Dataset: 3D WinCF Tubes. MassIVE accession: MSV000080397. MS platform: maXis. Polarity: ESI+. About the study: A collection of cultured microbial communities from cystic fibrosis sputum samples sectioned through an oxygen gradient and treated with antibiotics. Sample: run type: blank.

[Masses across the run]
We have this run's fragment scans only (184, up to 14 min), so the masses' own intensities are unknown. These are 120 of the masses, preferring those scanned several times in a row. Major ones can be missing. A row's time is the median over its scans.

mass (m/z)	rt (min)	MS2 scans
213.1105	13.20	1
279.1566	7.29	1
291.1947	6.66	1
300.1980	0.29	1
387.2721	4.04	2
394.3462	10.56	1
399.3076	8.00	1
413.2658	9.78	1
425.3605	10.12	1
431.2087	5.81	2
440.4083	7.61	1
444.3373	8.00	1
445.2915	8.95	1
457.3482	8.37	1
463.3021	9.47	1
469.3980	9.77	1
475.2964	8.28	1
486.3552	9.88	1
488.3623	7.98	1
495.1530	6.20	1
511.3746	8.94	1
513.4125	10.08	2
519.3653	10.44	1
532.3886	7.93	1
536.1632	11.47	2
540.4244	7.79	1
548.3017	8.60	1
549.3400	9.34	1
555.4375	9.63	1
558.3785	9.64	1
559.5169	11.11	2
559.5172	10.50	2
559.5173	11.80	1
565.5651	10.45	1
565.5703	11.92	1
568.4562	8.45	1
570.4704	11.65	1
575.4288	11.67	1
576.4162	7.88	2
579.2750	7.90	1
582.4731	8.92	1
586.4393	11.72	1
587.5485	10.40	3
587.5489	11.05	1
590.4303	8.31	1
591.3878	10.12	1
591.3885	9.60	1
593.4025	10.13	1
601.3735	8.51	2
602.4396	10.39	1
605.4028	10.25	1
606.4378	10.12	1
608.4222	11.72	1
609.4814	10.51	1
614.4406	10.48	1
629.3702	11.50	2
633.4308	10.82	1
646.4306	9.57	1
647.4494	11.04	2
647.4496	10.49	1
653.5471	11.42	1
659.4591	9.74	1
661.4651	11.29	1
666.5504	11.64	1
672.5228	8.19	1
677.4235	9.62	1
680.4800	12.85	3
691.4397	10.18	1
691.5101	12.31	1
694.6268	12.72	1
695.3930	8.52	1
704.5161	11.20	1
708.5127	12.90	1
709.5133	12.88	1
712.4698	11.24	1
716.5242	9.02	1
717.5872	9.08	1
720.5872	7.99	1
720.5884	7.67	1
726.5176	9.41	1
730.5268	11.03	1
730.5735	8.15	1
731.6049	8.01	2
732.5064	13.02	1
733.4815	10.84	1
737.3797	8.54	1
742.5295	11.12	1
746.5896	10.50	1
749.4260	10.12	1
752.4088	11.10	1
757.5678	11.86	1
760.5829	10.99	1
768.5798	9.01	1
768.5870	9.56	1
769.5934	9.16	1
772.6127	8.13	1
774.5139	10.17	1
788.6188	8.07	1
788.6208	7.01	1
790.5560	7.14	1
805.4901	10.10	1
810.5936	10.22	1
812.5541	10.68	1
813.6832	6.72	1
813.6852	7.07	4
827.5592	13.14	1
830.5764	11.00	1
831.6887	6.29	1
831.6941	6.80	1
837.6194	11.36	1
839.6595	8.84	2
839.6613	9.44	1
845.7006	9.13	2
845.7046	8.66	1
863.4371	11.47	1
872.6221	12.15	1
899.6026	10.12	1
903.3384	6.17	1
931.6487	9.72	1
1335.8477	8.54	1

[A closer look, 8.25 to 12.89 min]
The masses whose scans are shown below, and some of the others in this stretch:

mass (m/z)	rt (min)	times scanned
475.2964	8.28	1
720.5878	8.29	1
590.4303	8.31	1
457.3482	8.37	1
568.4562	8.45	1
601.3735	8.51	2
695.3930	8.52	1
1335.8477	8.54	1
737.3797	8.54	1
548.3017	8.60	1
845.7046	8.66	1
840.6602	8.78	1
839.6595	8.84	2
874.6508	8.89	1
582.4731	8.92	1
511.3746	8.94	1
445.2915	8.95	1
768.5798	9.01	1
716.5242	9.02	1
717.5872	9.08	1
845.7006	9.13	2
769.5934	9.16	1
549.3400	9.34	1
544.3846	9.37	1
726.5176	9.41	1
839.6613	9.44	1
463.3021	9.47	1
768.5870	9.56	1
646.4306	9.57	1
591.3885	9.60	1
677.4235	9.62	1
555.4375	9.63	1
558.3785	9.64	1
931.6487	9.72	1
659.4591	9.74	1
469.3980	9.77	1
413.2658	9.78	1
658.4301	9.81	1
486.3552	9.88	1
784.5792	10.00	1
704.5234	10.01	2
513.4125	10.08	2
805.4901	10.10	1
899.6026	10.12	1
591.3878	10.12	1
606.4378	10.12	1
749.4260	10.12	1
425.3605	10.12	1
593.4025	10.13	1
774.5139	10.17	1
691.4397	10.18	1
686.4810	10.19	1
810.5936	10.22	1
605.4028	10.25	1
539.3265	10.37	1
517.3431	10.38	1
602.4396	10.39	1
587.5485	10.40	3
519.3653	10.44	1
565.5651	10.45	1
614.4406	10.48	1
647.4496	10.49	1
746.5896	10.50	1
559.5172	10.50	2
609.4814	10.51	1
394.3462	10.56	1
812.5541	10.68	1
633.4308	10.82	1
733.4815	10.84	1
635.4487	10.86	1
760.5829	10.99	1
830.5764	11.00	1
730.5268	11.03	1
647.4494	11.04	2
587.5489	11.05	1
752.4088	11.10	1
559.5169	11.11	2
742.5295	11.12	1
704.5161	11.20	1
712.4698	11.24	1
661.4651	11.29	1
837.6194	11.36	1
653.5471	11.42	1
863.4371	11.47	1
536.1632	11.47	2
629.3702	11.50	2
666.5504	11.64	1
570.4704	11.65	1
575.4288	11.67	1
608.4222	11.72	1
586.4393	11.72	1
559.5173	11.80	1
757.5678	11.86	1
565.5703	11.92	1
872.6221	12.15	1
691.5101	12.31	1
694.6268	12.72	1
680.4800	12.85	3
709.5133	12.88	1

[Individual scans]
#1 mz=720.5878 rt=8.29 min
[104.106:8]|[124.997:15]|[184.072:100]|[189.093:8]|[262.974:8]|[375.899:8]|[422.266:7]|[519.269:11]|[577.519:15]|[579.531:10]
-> [M+H]+ of PC O-32:0, C40H82NO7P (rule-based lipid annotation).
Peak formulas, by exact mass:
  104.106 C5H14NO+
  422.266 C20H41NO6P+
  577.519 C37H69O4+
  579.531 C37H71O4+

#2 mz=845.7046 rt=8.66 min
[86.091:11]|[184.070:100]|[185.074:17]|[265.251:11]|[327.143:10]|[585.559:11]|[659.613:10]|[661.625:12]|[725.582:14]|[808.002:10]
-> Tentative composition C48H98N2O7P+. This scan alone may not settle the call.

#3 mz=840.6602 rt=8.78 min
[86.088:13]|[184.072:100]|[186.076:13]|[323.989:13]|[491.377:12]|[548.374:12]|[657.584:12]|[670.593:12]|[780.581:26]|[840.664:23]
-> Tentatively the lipid PC O-40:5 (C48H88NO7P, [M+NH4]+). What was isolated is the M+1 isotope of that ion. (p = 0.62)

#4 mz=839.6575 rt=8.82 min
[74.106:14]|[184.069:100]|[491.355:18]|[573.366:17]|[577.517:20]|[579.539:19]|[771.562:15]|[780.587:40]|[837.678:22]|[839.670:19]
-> Tentative composition C48H92N2O7P+. This scan alone may not settle the call.

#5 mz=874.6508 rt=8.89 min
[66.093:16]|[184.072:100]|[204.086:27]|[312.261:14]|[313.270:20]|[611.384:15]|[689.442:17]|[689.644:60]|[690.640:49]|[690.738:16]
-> [M+H]+ of PS 42:1, C48H92NO10P (rule-based lipid annotation).
Peak formulas, by exact mass:
  204.086 C8H14NO5+
  313.270 C19H37O3+
  611.384 C30H60O10P+
  689.442 C36H66O10P+ loss of C12H27N
  689.644 C45H85O4+ loss of C3H8NO6P
  690.640 C44H84NO4+ loss of C4H9O6P

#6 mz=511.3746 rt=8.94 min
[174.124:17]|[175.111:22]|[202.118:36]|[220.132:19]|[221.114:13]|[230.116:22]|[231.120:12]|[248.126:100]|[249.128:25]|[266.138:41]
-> Tentative composition C28H51N2O6+. Another ion of the same compound would help confirm this. (p = 0.54).
Peak formulas, by exact mass:
  175.111 C12H15O+
  220.132 C13H18NO2+
  221.114 C8H17N2O5+
  230.116 C14H16NO2+
  231.120 C11H19O5+
  248.126 C14H18NO3+
  266.138 C14H20NO4+

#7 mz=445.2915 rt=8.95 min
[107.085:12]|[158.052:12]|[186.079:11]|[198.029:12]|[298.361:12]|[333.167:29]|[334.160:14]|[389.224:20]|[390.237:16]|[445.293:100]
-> Tentative composition C25H42NaO5+. Another ion of the same compound would help confirm this.

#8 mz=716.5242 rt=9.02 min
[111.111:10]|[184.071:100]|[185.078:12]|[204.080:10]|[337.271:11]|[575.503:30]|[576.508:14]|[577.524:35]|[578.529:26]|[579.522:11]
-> The ion is C39H75NO8P+. (p = 0.95). Class: Glycerophospholipids.
Peak formulas, by exact mass:
  204.080 C15H10N+
  337.271 C21H37O3+
  575.503 C37H67O4+ loss of C2H8NO4P

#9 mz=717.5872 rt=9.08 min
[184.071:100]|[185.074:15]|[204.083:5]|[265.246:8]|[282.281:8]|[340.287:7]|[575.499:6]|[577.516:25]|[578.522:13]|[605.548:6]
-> sphingomyelin; SM 35:1;O2; C40H81N2O6P; [M+H]+. Only the total of carbons and double bonds is known.
Peak formulas, by exact mass:
  578.522 C33H73NO4P+ loss of C7H9NO2

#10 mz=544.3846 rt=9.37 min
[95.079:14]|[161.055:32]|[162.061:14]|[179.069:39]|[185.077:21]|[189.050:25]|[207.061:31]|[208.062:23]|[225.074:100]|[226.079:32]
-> Tentative composition C29H54NO8+. This scan alone may not settle the call.

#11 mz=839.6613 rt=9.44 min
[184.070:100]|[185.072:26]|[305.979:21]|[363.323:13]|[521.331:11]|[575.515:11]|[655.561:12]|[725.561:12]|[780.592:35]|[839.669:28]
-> Tentative composition C48H92N2O7P+.

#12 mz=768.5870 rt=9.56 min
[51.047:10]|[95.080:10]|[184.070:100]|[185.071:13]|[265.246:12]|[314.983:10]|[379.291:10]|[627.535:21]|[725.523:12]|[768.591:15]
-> Tentative composition C44H83NO7P+.

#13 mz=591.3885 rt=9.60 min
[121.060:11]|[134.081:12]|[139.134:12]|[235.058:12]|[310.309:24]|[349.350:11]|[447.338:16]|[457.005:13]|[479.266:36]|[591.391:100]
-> Tentative composition C34H55O8+. This scan alone may not settle the call.

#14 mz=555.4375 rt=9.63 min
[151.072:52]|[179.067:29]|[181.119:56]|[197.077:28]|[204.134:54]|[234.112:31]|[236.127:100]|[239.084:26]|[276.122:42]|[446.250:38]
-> Formula candidates: C31H59N2O6+, score 0.18.

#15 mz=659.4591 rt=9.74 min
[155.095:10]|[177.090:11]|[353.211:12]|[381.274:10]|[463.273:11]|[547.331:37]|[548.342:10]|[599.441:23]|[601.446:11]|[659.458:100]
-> Ion C36H64N2NaO7+, likely [M+Na]+ of C36H64N2O7; structure open. This scan alone may not settle the call. (p = 0.83).
Peak formulas, by exact mass:
  177.090 C11H13O2+
  353.211 C23H29O3+
  463.273 C23H40N2NaO6+ loss of C13H24O
  547.331 C28H48N2NaO7+ loss of C8H16
  601.446 C35H62NaO6+ loss of CH2N2O
  659.458 C36H64N2NaO7+ (precursor)

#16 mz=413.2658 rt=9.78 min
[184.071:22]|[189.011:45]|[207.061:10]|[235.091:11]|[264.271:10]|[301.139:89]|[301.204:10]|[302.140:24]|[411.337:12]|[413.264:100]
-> Tentatively Dioctyl Phthalate, CCCCCCCCOC(=O)c1ccccc1C(=O)OCCCCCCCC or a related isomer (C24H38O4, [M+Na]+).

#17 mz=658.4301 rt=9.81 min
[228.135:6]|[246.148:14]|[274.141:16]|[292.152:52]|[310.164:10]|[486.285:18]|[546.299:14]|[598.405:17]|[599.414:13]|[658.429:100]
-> Tentative composition C36H61NNaO8+. Another ion of the same compound would help confirm this. (p = 0.59).
Peak formulas, by exact mass:
  228.135 C13H19NNaO+
  246.148 C15H20NO2+
  310.164 C16H24NO5+
  486.285 C26H41NNaO6+ loss of C10H20O2
  546.299 C28H45NNaO8+ loss of C8H16
  598.405 C34H57NNaO6+ loss of C2H4O2
  658.429 C36H61NNaO8+ (precursor)

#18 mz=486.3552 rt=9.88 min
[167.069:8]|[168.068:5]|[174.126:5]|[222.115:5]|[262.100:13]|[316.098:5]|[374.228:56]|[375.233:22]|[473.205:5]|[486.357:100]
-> Ion C28H49NNaO4+, likely [M+Na]+ of C28H49NO4; structure open. (p = 0.79). Class: Fatty Acyls. Another ion of the same compound would help confirm this.
Peak formulas, by exact mass:
  174.126 C12H16N+
  374.228 C20H33NNaO4+ loss of C8H16
  486.357 C28H49NNaO4+ (precursor)

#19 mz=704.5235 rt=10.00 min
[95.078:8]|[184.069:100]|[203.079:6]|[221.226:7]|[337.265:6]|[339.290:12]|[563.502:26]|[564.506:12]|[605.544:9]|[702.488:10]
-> The ion is C38H75NO8P+.

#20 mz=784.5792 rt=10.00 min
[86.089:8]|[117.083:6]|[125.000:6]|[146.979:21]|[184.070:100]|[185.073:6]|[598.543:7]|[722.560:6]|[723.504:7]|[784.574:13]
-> Tentative composition C44H83NO8P+.

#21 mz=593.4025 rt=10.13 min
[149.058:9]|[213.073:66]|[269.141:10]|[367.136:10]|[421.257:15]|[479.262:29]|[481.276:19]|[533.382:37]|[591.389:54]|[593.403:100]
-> [M+Na]+ of C32H58O8; best candidate, uncertain: tris(2-ethylhexyl) 2-acetyloxypropane-1,2,3-tricarboxylate, CCCCC(CC)COC(=O)CC(CC(=O)OCC(CC)CCCC)(OC(C)=O)C(=O)OCC(CC)CCCC. This scan alone may not settle the call. (p = 0.53).
Peak formulas, by exact mass:
  213.073 C8H14NaO5+
  367.136 C16H24NaO8+
  421.257 C22H38NaO6+ loss of C10H20O2
  479.262 C24H40NaO8+ loss of C8H18
  481.276 C24H42NaO8+ loss of C8H16
  593.403 C32H58NaO8+ (precursor)
Structure candidates for C32H58O8 [M+Na]+, most likely first:
  tris(2-ethylhexyl) 2-acetyloxypropane-1,2,3-tricarboxylate, CCCCC(CC)COC(=O)CC(CC(=O)OCC(CC)CCCC)(OC(C)=O)C(=O)OCC(CC)CCCC: 0.53
  CC(=O)OC(CC(=O)OCCCCCC(C)C)(CC(=O)OCCCCCC(C)C)C(=O)OCCCCCC(C)C: 0.05
  not listed: 0.42

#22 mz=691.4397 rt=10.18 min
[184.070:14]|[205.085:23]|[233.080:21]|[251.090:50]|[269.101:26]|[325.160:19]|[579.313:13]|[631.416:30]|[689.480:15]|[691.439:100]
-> Tentative composition C37H64NaO10+. (p = 0.59).
Peak formulas, by exact mass:
  205.085 C12H13O3+
  251.090 C13H15O5+
  579.313 C29H48NaO10+ loss of C8H16
  631.416 C35H60NaO8+ loss of C2H4O2
  691.439 C37H64NaO10+ (precursor)

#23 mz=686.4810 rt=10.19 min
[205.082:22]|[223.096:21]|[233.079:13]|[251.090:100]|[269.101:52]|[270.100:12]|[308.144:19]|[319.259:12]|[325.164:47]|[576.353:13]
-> Tentative composition C37H68NO10+. Another ion of the same compound would help confirm this. (p = 0.62).
Peak formulas, by exact mass:
  223.096 C12H15O4+
  233.079 C13H13O4+
  251.090 C13H15O5+
  269.101 C13H17O6+
  308.144 C23H18N+
  325.164 C17H25O6+

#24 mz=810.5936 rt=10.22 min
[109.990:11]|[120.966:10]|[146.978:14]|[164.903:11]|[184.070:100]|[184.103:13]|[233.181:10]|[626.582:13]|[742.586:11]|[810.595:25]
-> Tentative composition C46H85NO8P+. This scan alone may not settle the call.

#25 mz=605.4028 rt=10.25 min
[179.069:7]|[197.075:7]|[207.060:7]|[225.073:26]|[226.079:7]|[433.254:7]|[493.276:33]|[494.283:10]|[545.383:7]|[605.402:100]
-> Ion C33H58NaO8+, likely [M+Na]+ of C33H58O8; structure open. This scan alone may not settle the call. (p = 0.73).
Peak formulas, by exact mass:
  179.069 C10H11O3+
  433.254 C23H38NaO6+ loss of C10H20O2
  493.276 C25H42NaO8+ loss of C8H16
  605.402 C33H58NaO8+ (precursor)

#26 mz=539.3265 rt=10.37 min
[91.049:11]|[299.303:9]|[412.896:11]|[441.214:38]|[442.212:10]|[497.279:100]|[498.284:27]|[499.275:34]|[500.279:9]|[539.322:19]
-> Tentative composition C31H49NaO4P+. Another ion of the same compound would help confirm this. (p = 0.73).
Peak formulas, by exact mass:
  441.214 C24H35NaO4P+ loss of C7H14
  497.279 C28H43NaO4P+ loss of C3H6
  539.322 C31H49NaO4P+ (precursor)

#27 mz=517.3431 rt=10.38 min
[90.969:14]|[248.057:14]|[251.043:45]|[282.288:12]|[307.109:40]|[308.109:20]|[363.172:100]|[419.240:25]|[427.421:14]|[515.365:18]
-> The ion is C31H50O4P+. This scan alone may not settle the call. Some main peaks are unassigned, so the spectrum may be mixed.

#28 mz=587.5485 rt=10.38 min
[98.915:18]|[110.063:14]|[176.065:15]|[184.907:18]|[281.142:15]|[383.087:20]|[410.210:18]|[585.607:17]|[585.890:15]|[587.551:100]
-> Tentative composition C36H72N2NaO2+. Another ion of the same compound would help confirm this. Some main peaks are unassigned, so the spectrum may be mixed.

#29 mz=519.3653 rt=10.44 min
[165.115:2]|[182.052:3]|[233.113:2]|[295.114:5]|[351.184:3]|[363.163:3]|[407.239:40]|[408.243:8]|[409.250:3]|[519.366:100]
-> Ion C29H52NaO6+, likely [M+Na]+ of C29H52O6; structure open. This scan alone may not settle the call. (p = 0.77).
Peak formulas, by exact mass:
  233.113 C12H18NaO3+
  295.114 C13H20NaO6+
  407.239 C21H36NaO6+ loss of C8H16
  519.366 C29H52NaO6+ (precursor)

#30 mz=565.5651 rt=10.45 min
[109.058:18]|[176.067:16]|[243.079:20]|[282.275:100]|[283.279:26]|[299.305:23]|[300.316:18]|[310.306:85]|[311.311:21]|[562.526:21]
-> The ion is C36H73N2O2+. This scan alone may not settle the call. Some main peaks are unassigned, so the spectrum may be mixed.

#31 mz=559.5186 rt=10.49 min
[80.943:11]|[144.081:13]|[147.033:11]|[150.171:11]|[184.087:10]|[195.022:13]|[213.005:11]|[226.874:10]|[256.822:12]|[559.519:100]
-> Tentative composition C34H68N2NaO2+. Another ion of the same compound would help confirm this.

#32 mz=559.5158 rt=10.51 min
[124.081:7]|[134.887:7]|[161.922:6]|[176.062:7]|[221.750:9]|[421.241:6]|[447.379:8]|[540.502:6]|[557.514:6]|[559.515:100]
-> Tentative composition C34H68N2NaO2+. Another ion of the same compound would help confirm this.

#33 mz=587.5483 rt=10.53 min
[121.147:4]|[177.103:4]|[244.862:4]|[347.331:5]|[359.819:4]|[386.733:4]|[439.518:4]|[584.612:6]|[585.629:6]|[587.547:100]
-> Tentative composition C36H72N2NaO2+. Another ion of the same compound would help confirm this.

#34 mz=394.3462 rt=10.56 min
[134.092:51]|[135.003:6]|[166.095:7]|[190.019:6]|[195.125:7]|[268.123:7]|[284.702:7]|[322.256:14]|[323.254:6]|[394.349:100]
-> Tentative composition C28H44N+.

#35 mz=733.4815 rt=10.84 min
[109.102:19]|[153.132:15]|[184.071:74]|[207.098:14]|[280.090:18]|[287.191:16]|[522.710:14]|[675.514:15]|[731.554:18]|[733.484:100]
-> Low-mass fragments fit 109.102 C8H13+.

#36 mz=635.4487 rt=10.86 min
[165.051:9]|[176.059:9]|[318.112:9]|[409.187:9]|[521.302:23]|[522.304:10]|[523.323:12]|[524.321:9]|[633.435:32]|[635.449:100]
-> Tentative composition C35H64NaO8+. Another ion of the same compound would help confirm this.

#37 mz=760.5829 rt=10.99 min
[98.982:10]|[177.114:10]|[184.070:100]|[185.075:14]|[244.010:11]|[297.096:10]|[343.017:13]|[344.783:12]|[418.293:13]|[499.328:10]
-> Tentative composition C42H83NO8P+.

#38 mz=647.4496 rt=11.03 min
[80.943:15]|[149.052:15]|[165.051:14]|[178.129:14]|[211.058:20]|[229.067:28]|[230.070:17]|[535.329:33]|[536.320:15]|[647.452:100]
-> Tentative composition C36H64NaO8+. Another ion of the same compound would help confirm this.

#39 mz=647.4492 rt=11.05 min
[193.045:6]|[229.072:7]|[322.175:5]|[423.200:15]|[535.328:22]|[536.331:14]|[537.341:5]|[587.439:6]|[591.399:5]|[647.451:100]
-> Tentative composition C36H64NaO8+. Another ion of the same compound would help confirm this.

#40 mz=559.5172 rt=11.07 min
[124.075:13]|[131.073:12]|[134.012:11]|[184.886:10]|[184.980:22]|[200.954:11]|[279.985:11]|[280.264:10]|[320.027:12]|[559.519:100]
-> Tentative composition C34H68N2NaO2+. Another ion of the same compound would help confirm this.

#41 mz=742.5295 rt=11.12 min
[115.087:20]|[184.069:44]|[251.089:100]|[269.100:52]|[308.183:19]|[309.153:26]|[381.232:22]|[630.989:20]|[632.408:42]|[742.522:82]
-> Low-mass fragments fit 115.087 C5H11N2O+.

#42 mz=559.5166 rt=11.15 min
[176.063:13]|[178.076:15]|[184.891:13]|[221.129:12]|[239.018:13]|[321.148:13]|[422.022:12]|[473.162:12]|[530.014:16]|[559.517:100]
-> Tentative composition C34H68N2NaO2+. Another ion of the same compound would help confirm this.

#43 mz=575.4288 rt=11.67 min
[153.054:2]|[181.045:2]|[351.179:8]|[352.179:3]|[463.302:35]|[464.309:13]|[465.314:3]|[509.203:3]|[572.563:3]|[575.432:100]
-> Tentative composition C33H60NaO6+. (p = 0.54).
Peak formulas, by exact mass:
  153.054 C8H9O3+
  351.179 C17H28NaO6+
  463.302 C25H44NaO6+ loss of C8H16
  575.432 C33H60NaO6+ (precursor)

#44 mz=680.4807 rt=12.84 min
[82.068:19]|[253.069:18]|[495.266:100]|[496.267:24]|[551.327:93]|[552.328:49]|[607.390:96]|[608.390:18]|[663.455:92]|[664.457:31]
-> Likely Tris(2,4-di-tert-butylphenyl)phosphate, CC(C)(C)c1ccc(OP(=O)(Oc2ccc(C(C)(C)C)cc2C(C)(C)C)Oc2ccc(C(C)(C)C)cc2C(C)(C)C)c(C(C)(C)C)c1 (C42H63O4P, [M+NH4]+). (p = 0.76). Class: Organic phosphoric acids and derivatives.
Peak formulas, by exact mass:
  495.266 C30H40O4P+ loss of C12H27N
  551.327 C34H48O4P+ loss of C8H19N
  607.390 C38H56O4P+ loss of C4H11N
  663.455 C42H64O4P+ loss of NH3
Structure candidates for C42H63O4P [M+NH4]+, most likely first:
  Tris(2,4-di-tert-butylphenyl)phosphate, CC(C)(C)c1ccc(OP(=O)(Oc2ccc(C(C)(C)C)cc2C(C)(C)C)Oc2ccc(C(C)(C)C)cc2C(C)(C)C)c(C(C)(C)C)c1: 0.76
  not listed: 0.24

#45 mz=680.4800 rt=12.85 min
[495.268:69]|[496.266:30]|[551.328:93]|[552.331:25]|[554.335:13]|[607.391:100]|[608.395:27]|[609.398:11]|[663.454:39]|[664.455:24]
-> Likely Tris(2,4-di-tert-butylphenyl)phosphate, CC(C)(C)c1ccc(OP(=O)(Oc2ccc(C(C)(C)C)cc2C(C)(C)C)Oc2ccc(C(C)(C)C)cc2C(C)(C)C)c(C(C)(C)C)c1 (C42H63O4P, [M+NH4]+). (p = 0.72). Class: Organic phosphoric acids and derivatives.
Peak formulas, by exact mass:
  495.268 C30H40O4P+ loss of C12H27N
  551.328 C34H48O4P+ loss of C8H19N
  554.335 C33H49NO4P+ loss of C9H18
  607.391 C38H56O4P+ loss of C4H11N
  663.454 C42H64O4P+ loss of NH3
Structure candidates for C42H63O4P [M+NH4]+, most likely first:
  Tris(2,4-di-tert-butylphenyl)phosphate, CC(C)(C)c1ccc(OP(=O)(Oc2ccc(C(C)(C)C)cc2C(C)(C)C)Oc2ccc(C(C)(C)C)cc2C(C)(C)C)c(C(C)(C)C)c1: 0.72
  not listed: 0.28

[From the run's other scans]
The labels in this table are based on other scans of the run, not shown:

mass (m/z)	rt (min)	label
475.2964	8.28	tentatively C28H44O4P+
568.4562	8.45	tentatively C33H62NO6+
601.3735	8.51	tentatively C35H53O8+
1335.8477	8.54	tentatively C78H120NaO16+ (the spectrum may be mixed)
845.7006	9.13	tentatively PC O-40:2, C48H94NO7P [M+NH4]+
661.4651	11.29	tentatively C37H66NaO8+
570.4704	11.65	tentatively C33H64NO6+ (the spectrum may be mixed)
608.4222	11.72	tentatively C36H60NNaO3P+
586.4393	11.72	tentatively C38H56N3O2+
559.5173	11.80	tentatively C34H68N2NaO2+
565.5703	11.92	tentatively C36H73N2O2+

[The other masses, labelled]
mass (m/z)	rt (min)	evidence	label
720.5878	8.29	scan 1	PC O-32:0, C40H82NO7P [M+H]+
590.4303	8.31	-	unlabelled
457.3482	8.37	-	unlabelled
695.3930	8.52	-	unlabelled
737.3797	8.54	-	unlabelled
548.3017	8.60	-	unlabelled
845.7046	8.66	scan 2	tentatively C48H98N2O7P+
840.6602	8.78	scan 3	perhaps an isotope peak of C48H92N2O7P+
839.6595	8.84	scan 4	tentatively C48H92N2O7P+
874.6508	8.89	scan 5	PS 42:1, C48H92NO10P [M+H]+
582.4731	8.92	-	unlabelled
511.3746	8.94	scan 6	tentatively C28H51N2O6+
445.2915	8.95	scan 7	tentatively C25H42NaO5+
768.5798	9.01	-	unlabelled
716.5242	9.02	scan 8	C39H75NO8P+
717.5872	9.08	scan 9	SM 35:1;O2, C40H81N2O6P [M+H]+
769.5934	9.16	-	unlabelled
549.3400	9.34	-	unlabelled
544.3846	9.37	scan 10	tentatively C29H54NO8+
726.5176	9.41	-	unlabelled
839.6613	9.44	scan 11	tentatively C48H92N2O7P+
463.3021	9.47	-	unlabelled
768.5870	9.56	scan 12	tentatively C44H83NO7P+
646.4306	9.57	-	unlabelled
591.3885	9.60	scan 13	tentatively C34H55O8+
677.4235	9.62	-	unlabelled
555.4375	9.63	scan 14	unlabelled
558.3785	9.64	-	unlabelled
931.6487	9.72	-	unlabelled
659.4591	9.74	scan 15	probably C36H64N2O7 [M+Na]+
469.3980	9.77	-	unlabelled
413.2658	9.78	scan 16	tentatively Dioctyl Phthalate or an isomer, C24H38O4 [M+Na]+, usually a lab contaminant
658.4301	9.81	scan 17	tentatively C36H61NNaO8+
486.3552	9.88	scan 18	probably C28H49NO4 [M+Na]+
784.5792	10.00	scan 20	tentatively C44H83NO8P+
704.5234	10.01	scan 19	probably C38H75NO8P+
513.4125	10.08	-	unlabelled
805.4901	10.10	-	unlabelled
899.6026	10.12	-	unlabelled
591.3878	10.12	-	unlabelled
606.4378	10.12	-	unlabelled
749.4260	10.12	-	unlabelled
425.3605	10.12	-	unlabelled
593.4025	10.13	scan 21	tentatively tris(2-ethylhexyl) 2-acetyloxypropane-1,2,3-tricarboxylate, C32H58O8 [M+Na]+, usually a lab contaminant
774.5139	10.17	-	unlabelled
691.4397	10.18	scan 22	tentatively C37H64NaO10+
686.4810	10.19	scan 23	tentatively C37H68NO10+
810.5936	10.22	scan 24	tentatively C46H85NO8P+
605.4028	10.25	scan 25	probably C33H58O8 [M+Na]+
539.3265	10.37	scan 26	tentatively C31H49NaO4P+
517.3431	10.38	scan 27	probably C31H50O4P+ (the spectrum may be mixed)
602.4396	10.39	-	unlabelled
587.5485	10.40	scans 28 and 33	tentatively C36H72N2NaO2+ (the spectrum may be mixed)
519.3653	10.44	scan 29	probably C29H52O6 [M+Na]+
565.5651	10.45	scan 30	probably C36H73N2O2+ (the spectrum may be mixed)
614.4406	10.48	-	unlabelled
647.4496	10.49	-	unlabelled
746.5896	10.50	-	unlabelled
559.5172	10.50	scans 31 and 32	tentatively C34H68N2NaO2+
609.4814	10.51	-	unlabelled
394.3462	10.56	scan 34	tentatively C28H44N+
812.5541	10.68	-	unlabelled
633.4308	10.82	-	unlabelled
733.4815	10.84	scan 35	unlabelled
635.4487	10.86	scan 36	tentatively C35H64NaO8+
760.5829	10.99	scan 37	tentatively C42H83NO8P+
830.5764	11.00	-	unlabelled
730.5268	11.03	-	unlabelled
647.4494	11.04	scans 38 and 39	tentatively C36H64NaO8+
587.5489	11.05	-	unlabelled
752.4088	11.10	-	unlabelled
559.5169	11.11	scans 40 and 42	tentatively C34H68N2NaO2+
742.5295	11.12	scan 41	unlabelled
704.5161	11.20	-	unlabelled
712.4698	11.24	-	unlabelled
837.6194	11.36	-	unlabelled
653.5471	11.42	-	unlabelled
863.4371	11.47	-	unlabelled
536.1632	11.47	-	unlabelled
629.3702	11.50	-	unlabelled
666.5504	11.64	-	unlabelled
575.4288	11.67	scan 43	tentatively C33H60NaO6+
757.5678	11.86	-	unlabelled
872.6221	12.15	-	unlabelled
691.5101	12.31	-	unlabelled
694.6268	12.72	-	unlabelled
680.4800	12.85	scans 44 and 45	likely Tris(2,4-di-tert-butylphenyl)phosphate, C42H63O4P [M+NH4]+, usually a lab contaminant
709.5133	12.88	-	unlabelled